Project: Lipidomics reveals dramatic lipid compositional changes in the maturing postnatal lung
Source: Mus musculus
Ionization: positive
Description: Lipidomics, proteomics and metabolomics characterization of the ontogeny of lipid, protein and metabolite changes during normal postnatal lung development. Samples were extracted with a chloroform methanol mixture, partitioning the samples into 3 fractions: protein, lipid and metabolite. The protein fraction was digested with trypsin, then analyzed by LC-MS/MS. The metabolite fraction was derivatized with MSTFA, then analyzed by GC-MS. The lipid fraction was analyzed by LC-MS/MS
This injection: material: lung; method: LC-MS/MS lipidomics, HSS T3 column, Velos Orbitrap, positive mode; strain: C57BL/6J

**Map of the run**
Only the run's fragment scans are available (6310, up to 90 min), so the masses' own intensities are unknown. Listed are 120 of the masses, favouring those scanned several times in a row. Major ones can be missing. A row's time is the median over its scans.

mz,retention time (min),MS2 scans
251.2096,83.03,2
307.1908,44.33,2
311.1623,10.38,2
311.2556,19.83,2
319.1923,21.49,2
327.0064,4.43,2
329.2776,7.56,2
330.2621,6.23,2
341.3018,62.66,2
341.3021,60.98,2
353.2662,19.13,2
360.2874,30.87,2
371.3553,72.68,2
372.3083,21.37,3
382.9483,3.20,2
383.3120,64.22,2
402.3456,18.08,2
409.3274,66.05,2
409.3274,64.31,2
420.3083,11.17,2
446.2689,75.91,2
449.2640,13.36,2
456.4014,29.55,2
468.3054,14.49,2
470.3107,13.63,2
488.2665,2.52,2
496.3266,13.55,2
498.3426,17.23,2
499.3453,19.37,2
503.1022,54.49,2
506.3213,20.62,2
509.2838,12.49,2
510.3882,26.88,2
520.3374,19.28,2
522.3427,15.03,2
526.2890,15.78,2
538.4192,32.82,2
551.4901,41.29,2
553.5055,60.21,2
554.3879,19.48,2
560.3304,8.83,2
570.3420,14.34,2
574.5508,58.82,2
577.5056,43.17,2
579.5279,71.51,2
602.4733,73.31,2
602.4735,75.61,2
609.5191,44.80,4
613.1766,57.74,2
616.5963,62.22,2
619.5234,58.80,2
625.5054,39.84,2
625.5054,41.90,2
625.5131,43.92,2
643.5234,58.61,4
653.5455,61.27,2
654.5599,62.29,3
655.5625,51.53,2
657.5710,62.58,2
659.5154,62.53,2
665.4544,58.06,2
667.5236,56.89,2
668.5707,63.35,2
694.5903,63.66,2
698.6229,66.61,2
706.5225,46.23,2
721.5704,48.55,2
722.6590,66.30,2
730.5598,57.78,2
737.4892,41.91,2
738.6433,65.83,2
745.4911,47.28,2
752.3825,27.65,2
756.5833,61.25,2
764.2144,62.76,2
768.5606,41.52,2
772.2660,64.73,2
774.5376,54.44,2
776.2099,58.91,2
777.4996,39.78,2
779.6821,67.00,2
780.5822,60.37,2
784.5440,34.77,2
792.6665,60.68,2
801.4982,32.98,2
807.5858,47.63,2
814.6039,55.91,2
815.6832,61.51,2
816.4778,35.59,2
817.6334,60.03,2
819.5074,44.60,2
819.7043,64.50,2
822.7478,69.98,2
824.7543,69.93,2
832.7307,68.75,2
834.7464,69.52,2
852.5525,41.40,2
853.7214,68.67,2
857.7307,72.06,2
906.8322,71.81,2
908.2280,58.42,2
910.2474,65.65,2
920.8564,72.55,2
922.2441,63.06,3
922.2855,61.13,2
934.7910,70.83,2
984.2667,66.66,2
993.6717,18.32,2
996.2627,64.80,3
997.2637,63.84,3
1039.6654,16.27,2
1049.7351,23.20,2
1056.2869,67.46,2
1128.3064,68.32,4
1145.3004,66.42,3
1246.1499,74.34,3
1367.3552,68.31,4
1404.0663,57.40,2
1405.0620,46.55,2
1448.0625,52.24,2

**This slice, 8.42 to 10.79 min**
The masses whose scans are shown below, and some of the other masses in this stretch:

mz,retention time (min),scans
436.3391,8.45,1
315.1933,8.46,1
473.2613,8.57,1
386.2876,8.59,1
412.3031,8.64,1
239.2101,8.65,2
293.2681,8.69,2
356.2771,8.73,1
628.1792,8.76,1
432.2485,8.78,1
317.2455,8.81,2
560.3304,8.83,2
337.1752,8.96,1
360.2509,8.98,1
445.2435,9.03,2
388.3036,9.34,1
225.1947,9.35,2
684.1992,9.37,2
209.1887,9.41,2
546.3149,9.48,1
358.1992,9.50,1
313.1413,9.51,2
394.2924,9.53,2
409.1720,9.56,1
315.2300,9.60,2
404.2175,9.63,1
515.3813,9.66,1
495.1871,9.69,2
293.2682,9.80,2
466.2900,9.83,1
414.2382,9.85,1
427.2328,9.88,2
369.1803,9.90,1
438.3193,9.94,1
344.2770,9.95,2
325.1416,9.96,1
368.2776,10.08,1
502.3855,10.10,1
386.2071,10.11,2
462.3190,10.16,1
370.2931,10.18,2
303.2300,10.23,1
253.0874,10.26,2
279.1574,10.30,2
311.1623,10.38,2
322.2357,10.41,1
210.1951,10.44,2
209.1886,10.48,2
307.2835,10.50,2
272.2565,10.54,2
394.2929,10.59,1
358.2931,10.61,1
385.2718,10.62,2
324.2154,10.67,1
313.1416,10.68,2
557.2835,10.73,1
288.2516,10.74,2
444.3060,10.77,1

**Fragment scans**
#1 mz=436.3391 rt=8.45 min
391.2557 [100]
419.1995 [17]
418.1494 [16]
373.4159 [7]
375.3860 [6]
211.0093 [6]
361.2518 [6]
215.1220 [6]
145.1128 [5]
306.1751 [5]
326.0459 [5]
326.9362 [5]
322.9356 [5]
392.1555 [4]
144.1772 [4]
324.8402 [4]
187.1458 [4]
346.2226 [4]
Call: Tentative composition C26H46NO4+. Much of the strong signal is not assigned to this ion.

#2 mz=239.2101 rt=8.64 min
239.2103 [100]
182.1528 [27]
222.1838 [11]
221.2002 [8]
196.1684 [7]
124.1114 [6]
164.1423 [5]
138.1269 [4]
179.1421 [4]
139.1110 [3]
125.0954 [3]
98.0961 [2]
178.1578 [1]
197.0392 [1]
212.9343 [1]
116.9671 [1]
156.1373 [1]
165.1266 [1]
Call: Likely formula C14H26N2O ([M+H]+, ion C14H27N2O+).
Peaks: m/z 239.2103 C14H27N2O+ (precursor) | m/z 222.1838 C14H24NO+ (NH3 lost) | m/z 221.2002 C14H25N2+ (H2O lost) | m/z 196.1684 C12H22NO+ (C2H5N lost) | m/z 182.1528 C11H20NO+ (C3H7N lost) | m/z 179.1421 C12H19O+ (C2H8N2 lost) | m/z 178.1578 C12H20N+ (C2H7NO lost) | m/z 164.1423 C11H18N+ (C3H9NO lost) | m/z 139.1110 C9H15O+ | m/z 138.1269 C9H16N+ | m/z 125.0954 C8H13O+ | m/z 124.1114 C8H14N+ | m/z 98.0961 C6H12N+

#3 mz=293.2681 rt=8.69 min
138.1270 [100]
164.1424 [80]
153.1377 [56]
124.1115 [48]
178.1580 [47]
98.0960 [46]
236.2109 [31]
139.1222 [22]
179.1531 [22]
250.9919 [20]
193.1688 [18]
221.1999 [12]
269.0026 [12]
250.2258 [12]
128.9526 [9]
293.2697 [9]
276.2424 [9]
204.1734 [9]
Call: Likely formula C17H32N4 ([M+H]+, ion C17H33N4+).
Peaks: m/z 293.2697 C17H33N4+ (precursor) | m/z 276.2424 C17H30N3+ (NH3 lost) | m/z 250.2258 C15H28N3+ (C2H5N lost) | m/z 236.2109 C14H26N3+ (C3H7N lost) | m/z 221.1999 C14H25N2+ (C3H8N2 lost) | m/z 204.1734 C14H22N+ (C3H11N3 lost) | m/z 193.1688 C12H21N2+ | m/z 179.1531 C11H19N2+ | m/z 178.1580 C12H20N+ | m/z 164.1424 C11H18N+ | m/z 153.1377 C9H17N2+ | m/z 139.1222 C8H15N2+ | m/z 138.1270 C9H16N+ | m/z 124.1115 C8H14N+ | m/z 98.0960 C6H12N+

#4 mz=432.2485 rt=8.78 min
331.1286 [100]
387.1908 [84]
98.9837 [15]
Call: Candidate ion formulas, none certain: C21H39NO6P+ 0.25. Precursor loses C2H7N to 387.1908.

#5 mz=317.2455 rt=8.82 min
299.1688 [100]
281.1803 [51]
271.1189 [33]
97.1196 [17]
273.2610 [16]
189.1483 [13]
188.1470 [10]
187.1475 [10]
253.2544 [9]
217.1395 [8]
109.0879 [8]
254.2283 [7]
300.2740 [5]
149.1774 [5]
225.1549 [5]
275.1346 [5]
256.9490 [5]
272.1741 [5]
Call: Composition C21H33O2+; not identified further. This scan alone may not settle the call. Much of the strong signal is not assigned to this ion.

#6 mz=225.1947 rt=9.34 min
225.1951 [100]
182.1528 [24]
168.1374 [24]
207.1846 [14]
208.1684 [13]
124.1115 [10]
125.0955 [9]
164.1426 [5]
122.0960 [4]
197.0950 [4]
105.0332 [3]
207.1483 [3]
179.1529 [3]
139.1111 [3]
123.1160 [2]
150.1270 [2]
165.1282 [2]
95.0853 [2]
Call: Likely formula C13H24N2O ([M+H]+, ion C13H25N2O+).
Peaks: m/z 225.1951 C13H25N2O+ (precursor) | m/z 208.1684 C13H22NO+ (NH3 lost) | m/z 207.1846 C13H23N2+ (H2O lost) | m/z 182.1528 C11H20NO+ (C2H5N lost) | m/z 179.1529 C11H19N2+ (C2H6O lost) | m/z 168.1374 C10H18NO+ (C3H7N lost) | m/z 164.1426 C11H18N+ (C2H7NO lost) | m/z 150.1270 C10H16N+ (C3H9NO lost) | m/z 139.1111 C9H15O+ (C4H10N2 lost) | m/z 125.0955 C8H13O+ | m/z 124.1115 C8H14N+ | m/z 123.1160 C9H15+ | m/z 122.0960 C8H12N+ | m/z 105.0332 C7H5O+ | m/z 95.0853 C7H11+

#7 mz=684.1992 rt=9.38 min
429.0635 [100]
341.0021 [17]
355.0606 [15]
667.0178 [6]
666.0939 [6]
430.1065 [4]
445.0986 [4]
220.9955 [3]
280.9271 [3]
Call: Reads as siloxane background ion. This scan alone may not settle the call.

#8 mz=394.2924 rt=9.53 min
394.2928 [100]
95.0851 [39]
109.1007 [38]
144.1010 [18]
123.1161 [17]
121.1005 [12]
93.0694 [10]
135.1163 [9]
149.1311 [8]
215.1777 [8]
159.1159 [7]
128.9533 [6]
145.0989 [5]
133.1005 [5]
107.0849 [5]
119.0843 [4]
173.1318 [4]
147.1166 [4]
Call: Composition C23H40NO4+; not identified further.
Peaks: m/z 394.2928 C23H40NO4+ (precursor) | m/z 215.1777 C16H23+ | m/z 173.1318 C13H17+ | m/z 159.1159 C12H15+ | m/z 149.1311 C11H17+ | m/z 147.1166 C11H15+ | m/z 144.1010 C7H14NO2+ | m/z 135.1163 C10H15+ | m/z 133.1005 C10H13+ | m/z 123.1161 C9H15+ | m/z 121.1005 C9H13+ | m/z 119.0843 C9H11+ | m/z 109.1007 C8H13+ | m/z 107.0849 C8H11+ | m/z 95.0851 C7H11+ | m/z 93.0694 C7H9+

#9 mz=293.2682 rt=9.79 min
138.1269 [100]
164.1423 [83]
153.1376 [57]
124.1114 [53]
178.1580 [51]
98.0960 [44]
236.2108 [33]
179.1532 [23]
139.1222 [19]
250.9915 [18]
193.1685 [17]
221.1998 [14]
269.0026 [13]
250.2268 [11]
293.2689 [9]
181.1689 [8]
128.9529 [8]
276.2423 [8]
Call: Likely formula C17H32N4 ([M+H]+, ion C17H33N4+).
Peaks: m/z 293.2689 C17H33N4+ (precursor) | m/z 276.2423 C17H30N3+ (NH3 lost) | m/z 250.2268 C15H28N3+ (C2H5N lost) | m/z 236.2108 C14H26N3+ (C3H7N lost) | m/z 221.1998 C14H25N2+ (C3H8N2 lost) | m/z 193.1685 C12H21N2+ | m/z 181.1689 C11H21N2+ | m/z 179.1532 C11H19N2+ | m/z 178.1580 C12H20N+ | m/z 164.1423 C11H18N+ | m/z 153.1376 C9H17N2+ | m/z 139.1222 C8H15N2+ | m/z 138.1269 C9H16N+ | m/z 124.1114 C8H14N+ | m/z 98.0960 C6H12N+

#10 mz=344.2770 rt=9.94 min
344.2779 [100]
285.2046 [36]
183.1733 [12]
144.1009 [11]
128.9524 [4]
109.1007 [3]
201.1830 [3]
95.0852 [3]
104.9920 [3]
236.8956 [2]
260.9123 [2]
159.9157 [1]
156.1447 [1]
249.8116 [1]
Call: Composition C19H38NO4+; not identified further.
Peaks: m/z 344.2779 C19H38NO4+ (precursor) | m/z 285.2046 C16H29O4+ (C3H9N lost) | m/z 201.1830 C12H25O2+ | m/z 183.1733 C12H23O+ | m/z 144.1009 C7H14NO2+ | m/z 109.1007 C8H13+ | m/z 95.0852 C7H11+

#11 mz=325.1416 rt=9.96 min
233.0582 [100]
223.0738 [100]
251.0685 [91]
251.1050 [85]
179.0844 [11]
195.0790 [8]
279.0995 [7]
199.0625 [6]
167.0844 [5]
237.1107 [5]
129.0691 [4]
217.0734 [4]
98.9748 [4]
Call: Likely formula C20H20O4 ([M+H]+, ion C20H21O4+).
Chance of each structure for C20H20O4 [M+H]+: diethyl (E)-2,3-diphenylbut-2-enedioate, CCOC(=O)C(=C(C(=O)OCC)c1ccccc1)c1ccccc1: 31% | none of these: 69%
Peaks: m/z 279.0995 C18H15O3+ (C2H6O lost) | m/z 251.1050 C17H15O2+ (C3H6O2 lost) | m/z 251.0685 C16H11O3+ (C4H10O lost) | m/z 237.1107 C13H17O4+ (C7H4 lost) | m/z 223.0738 C15H11O2+ | m/z 195.0790 C14H11O+ | m/z 179.0844 C14H11+ | m/z 167.0844 C13H11+ | m/z 129.0691 C10H9+

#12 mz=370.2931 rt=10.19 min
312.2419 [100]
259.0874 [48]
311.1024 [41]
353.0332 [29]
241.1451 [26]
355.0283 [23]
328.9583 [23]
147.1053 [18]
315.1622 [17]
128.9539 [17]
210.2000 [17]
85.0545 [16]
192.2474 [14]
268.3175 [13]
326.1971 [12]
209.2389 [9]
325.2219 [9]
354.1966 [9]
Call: Tentative composition C21H40NO4+. This scan alone may not settle the call. Much of the strong signal is not assigned to this ion.

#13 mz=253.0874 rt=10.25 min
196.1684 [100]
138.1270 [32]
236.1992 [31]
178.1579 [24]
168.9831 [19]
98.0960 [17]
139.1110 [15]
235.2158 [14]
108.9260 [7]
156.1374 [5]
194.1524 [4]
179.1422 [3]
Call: Fragments with one fitting formula: 139.1110 C9H15O+.

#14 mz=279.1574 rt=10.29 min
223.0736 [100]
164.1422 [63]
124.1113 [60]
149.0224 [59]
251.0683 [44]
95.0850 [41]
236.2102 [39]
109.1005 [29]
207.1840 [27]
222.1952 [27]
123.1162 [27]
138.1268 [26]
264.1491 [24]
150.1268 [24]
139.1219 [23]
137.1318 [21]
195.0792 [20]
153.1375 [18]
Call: Fragments with one fitting formula: 153.1375 C9H17N2+, 150.1268 C10H16N+, 139.1219 C8H15N2+, 138.1268 C9H16N+, 137.1318 C10H17+, 124.1113 C8H14N+, 123.1162 C9H15+, 109.1005 C8H13+, 95.0850 C7H11+.

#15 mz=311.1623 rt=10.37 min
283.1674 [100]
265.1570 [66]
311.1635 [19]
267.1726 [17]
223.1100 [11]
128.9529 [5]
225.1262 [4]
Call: Composition C20H23O3+; not identified further.
Peaks: m/z 311.1635 C20H23O3+ (precursor) | m/z 283.1674 C19H23O2+ (CO lost) | m/z 267.1726 C19H23O+ (CO2 lost) | m/z 265.1570 C19H21O+ (CH2O2 lost) | m/z 225.1262 C16H17O+ (C4H6O2 lost) | m/z 223.1100 C16H15O+ (C4H8O2 lost)

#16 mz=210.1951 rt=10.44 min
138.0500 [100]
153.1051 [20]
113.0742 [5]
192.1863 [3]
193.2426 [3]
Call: Composition C12H24N3+; not identified further. This scan alone may not settle the call. Much of the strong signal is not assigned to this ion.

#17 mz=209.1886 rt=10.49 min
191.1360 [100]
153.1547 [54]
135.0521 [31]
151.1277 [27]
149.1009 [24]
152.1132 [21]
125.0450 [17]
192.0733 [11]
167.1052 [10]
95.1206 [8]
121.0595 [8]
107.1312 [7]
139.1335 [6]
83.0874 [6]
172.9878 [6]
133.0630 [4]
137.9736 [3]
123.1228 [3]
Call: Composition C14H25O+; not identified further. This scan alone may not settle the call. Much of the strong signal is not assigned to this ion.

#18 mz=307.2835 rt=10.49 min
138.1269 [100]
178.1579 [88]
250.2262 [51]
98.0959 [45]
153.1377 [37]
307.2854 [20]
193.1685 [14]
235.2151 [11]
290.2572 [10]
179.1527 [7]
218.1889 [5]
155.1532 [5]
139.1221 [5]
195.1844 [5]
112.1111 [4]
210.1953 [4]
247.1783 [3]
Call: Likely formula C18H34N4 ([M+H]+, ion C18H35N4+).
Chance of each structure for C18H34N4 [M+H]+: CC1(C)CC(=NN=C2CC(C)(C)NC(C)(C)C2)CC(C)(C)N1: 22% | CCC1CC(=NN=C2CC(C)(C)NC(C)(C)C2)CC(C)(C)N1: 9% | none of these: 69%
Peaks: m/z 307.2854 C18H35N4+ (precursor) | m/z 290.2572 C18H32N3+ (NH3 lost) | m/z 250.2262 C15H28N3+ (C3H7N lost) | m/z 235.2151 C15H27N2+ (C3H8N2 lost) | m/z 218.1889 C15H24N+ (C3H11N3 lost) | m/z 195.1844 C12H23N2+ | m/z 193.1685 C12H21N2+ | m/z 179.1527 C11H19N2+ | m/z 178.1579 C12H20N+ | m/z 155.1532 C9H19N2+ | m/z 153.1377 C9H17N2+ | m/z 139.1221 C8H15N2+ | m/z 138.1269 C9H16N+ | m/z 112.1111 C7H14N+ | m/z 98.0959 C6H12N+

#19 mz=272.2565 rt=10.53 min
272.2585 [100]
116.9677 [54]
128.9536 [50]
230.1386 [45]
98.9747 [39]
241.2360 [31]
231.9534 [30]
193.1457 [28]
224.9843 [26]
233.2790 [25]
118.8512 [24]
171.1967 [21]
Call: Composition C16H34NO2+; not identified further.

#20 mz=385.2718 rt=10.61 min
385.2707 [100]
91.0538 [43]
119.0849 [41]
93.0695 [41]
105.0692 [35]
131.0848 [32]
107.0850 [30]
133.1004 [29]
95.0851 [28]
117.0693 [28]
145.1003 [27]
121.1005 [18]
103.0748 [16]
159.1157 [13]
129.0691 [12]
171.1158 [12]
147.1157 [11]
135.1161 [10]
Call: Composition C25H37O3+; not identified further.
Peaks: m/z 385.2707 C25H37O3+ (precursor) | m/z 171.1158 C13H15+ | m/z 159.1157 C12H15+ | m/z 147.1157 C11H15+ | m/z 145.1003 C11H13+ | m/z 135.1161 C10H15+ | m/z 133.1004 C10H13+ | m/z 131.0848 C10H11+ | m/z 129.0691 C10H9+ | m/z 121.1005 C9H13+ | m/z 119.0849 C9H11+ | m/z 117.0693 C9H9+ | m/z 107.0850 C8H11+ | m/z 105.0692 C8H9+ | m/z 103.0748 C5H11O2+ | m/z 95.0851 C7H11+ | m/z 93.0695 C7H9+ | m/z 91.0538 C7H7+

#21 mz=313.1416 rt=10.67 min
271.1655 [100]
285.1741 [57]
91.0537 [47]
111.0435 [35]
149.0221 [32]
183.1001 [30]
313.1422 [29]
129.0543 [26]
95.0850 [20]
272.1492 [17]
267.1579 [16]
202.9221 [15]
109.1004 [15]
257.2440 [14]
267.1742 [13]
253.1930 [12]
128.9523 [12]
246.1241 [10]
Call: Tentative composition C19H21O4+. This spectrum alone may not be enough to confirm it.

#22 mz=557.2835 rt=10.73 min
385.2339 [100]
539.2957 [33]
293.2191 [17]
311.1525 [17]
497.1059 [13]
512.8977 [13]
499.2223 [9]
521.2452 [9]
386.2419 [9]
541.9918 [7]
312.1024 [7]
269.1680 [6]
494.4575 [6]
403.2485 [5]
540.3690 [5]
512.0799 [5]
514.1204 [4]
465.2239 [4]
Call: Probably LPG 22:6, C28H45O9P, as [M+H]+. This scan alone may not settle the call.

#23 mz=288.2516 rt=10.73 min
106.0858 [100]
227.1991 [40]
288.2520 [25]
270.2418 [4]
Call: Likely Lauryl diethanolamide, CCCCCCCCCCCC(=O)N(CCO)CCO or a close isomer (C16H33NO3, [M+H]+).
Chance of each structure for C16H33NO3 [M+H]+: Lauryl diethanolamide, CCCCCCCCCCCC(=O)N(CCO)CCO: 43% | none of these: 57%
Peaks: m/z 288.2520 C16H34NO3+ (precursor) | m/z 270.2418 C16H32NO2+ (H2O lost) | m/z 227.1991 C14H27O2+ (C2H7NO lost) | m/z 106.0858 C4H12NO2+

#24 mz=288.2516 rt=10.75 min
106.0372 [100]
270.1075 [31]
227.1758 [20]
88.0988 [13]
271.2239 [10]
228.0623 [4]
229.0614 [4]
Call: Composition C16H34NO3+; not identified further. This scan alone may not settle the call. Much of the strong signal is not assigned to this ion.

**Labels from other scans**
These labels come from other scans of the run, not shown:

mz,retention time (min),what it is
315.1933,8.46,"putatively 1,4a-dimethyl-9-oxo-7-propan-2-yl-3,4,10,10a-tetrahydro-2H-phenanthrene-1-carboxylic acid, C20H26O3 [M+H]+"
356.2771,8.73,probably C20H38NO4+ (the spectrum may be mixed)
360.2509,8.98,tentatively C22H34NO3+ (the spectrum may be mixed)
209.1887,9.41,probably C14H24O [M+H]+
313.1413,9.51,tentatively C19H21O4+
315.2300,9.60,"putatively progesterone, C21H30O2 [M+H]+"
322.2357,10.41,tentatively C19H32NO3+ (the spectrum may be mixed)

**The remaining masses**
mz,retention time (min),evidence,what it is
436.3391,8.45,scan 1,tentatively C26H46NO4+ (the spectrum may be mixed)
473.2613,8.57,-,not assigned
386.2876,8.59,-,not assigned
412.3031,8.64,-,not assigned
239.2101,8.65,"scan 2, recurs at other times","probably C14H26N2O [M+H]+ (perhaps background, or a peak's tail)"
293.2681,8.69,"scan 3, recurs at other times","probably C17H32N4 [M+H]+ (perhaps background, or a peak's tail)"
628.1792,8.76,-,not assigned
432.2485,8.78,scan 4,not assigned
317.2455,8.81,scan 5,probably C21H33O2+ (the spectrum may be mixed)
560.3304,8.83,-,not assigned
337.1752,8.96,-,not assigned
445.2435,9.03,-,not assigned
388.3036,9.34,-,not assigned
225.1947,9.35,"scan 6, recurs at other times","probably C13H24N2O [M+H]+ (perhaps background, or a peak's tail)"
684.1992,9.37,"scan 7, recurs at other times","probably a siloxane background ion (perhaps background, or a peak's tail)"
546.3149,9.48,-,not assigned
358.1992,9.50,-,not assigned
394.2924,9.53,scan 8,C23H40NO4+
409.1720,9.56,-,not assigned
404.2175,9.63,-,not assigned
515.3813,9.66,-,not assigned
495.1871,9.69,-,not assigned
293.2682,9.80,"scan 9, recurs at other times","probably C17H32N4 [M+H]+ (perhaps background, or a peak's tail)"
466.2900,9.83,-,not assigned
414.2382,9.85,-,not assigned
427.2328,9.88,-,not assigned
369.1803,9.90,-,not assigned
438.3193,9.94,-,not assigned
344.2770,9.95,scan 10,C19H38NO4+
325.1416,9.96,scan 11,probably C20H20O4 [M+H]+
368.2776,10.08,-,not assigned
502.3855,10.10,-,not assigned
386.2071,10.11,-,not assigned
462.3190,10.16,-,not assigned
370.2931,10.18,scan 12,tentatively C21H40NO4+ (the spectrum may be mixed)
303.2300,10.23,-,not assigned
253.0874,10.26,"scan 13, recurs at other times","not assigned (perhaps background, or a peak's tail)"
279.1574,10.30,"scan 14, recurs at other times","not assigned (perhaps background, or a peak's tail)"
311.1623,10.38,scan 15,C20H23O3+
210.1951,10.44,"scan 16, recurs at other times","probably C12H24N3+ (the spectrum may be mixed) (perhaps background, or a peak's tail)"
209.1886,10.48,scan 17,probably C14H25O+ (the spectrum may be mixed)
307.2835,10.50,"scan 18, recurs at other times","probably C18H34N4 [M+H]+ (perhaps background, or a peak's tail)"
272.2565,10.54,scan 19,probably C16H34NO2+
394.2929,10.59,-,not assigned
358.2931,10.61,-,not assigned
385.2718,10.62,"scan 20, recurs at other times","C25H37O3+ (perhaps background, or a peak's tail)"
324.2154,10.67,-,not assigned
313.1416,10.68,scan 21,tentatively C19H21O4+
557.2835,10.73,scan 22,"likely LPG 22:6, C28H45O9P [M+H]+"
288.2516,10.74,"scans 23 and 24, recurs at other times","likely Lauryl diethanolamide or an isomer, C16H33NO3 [M+H]+, usually a lab contaminant (perhaps background, or a peak's tail)"
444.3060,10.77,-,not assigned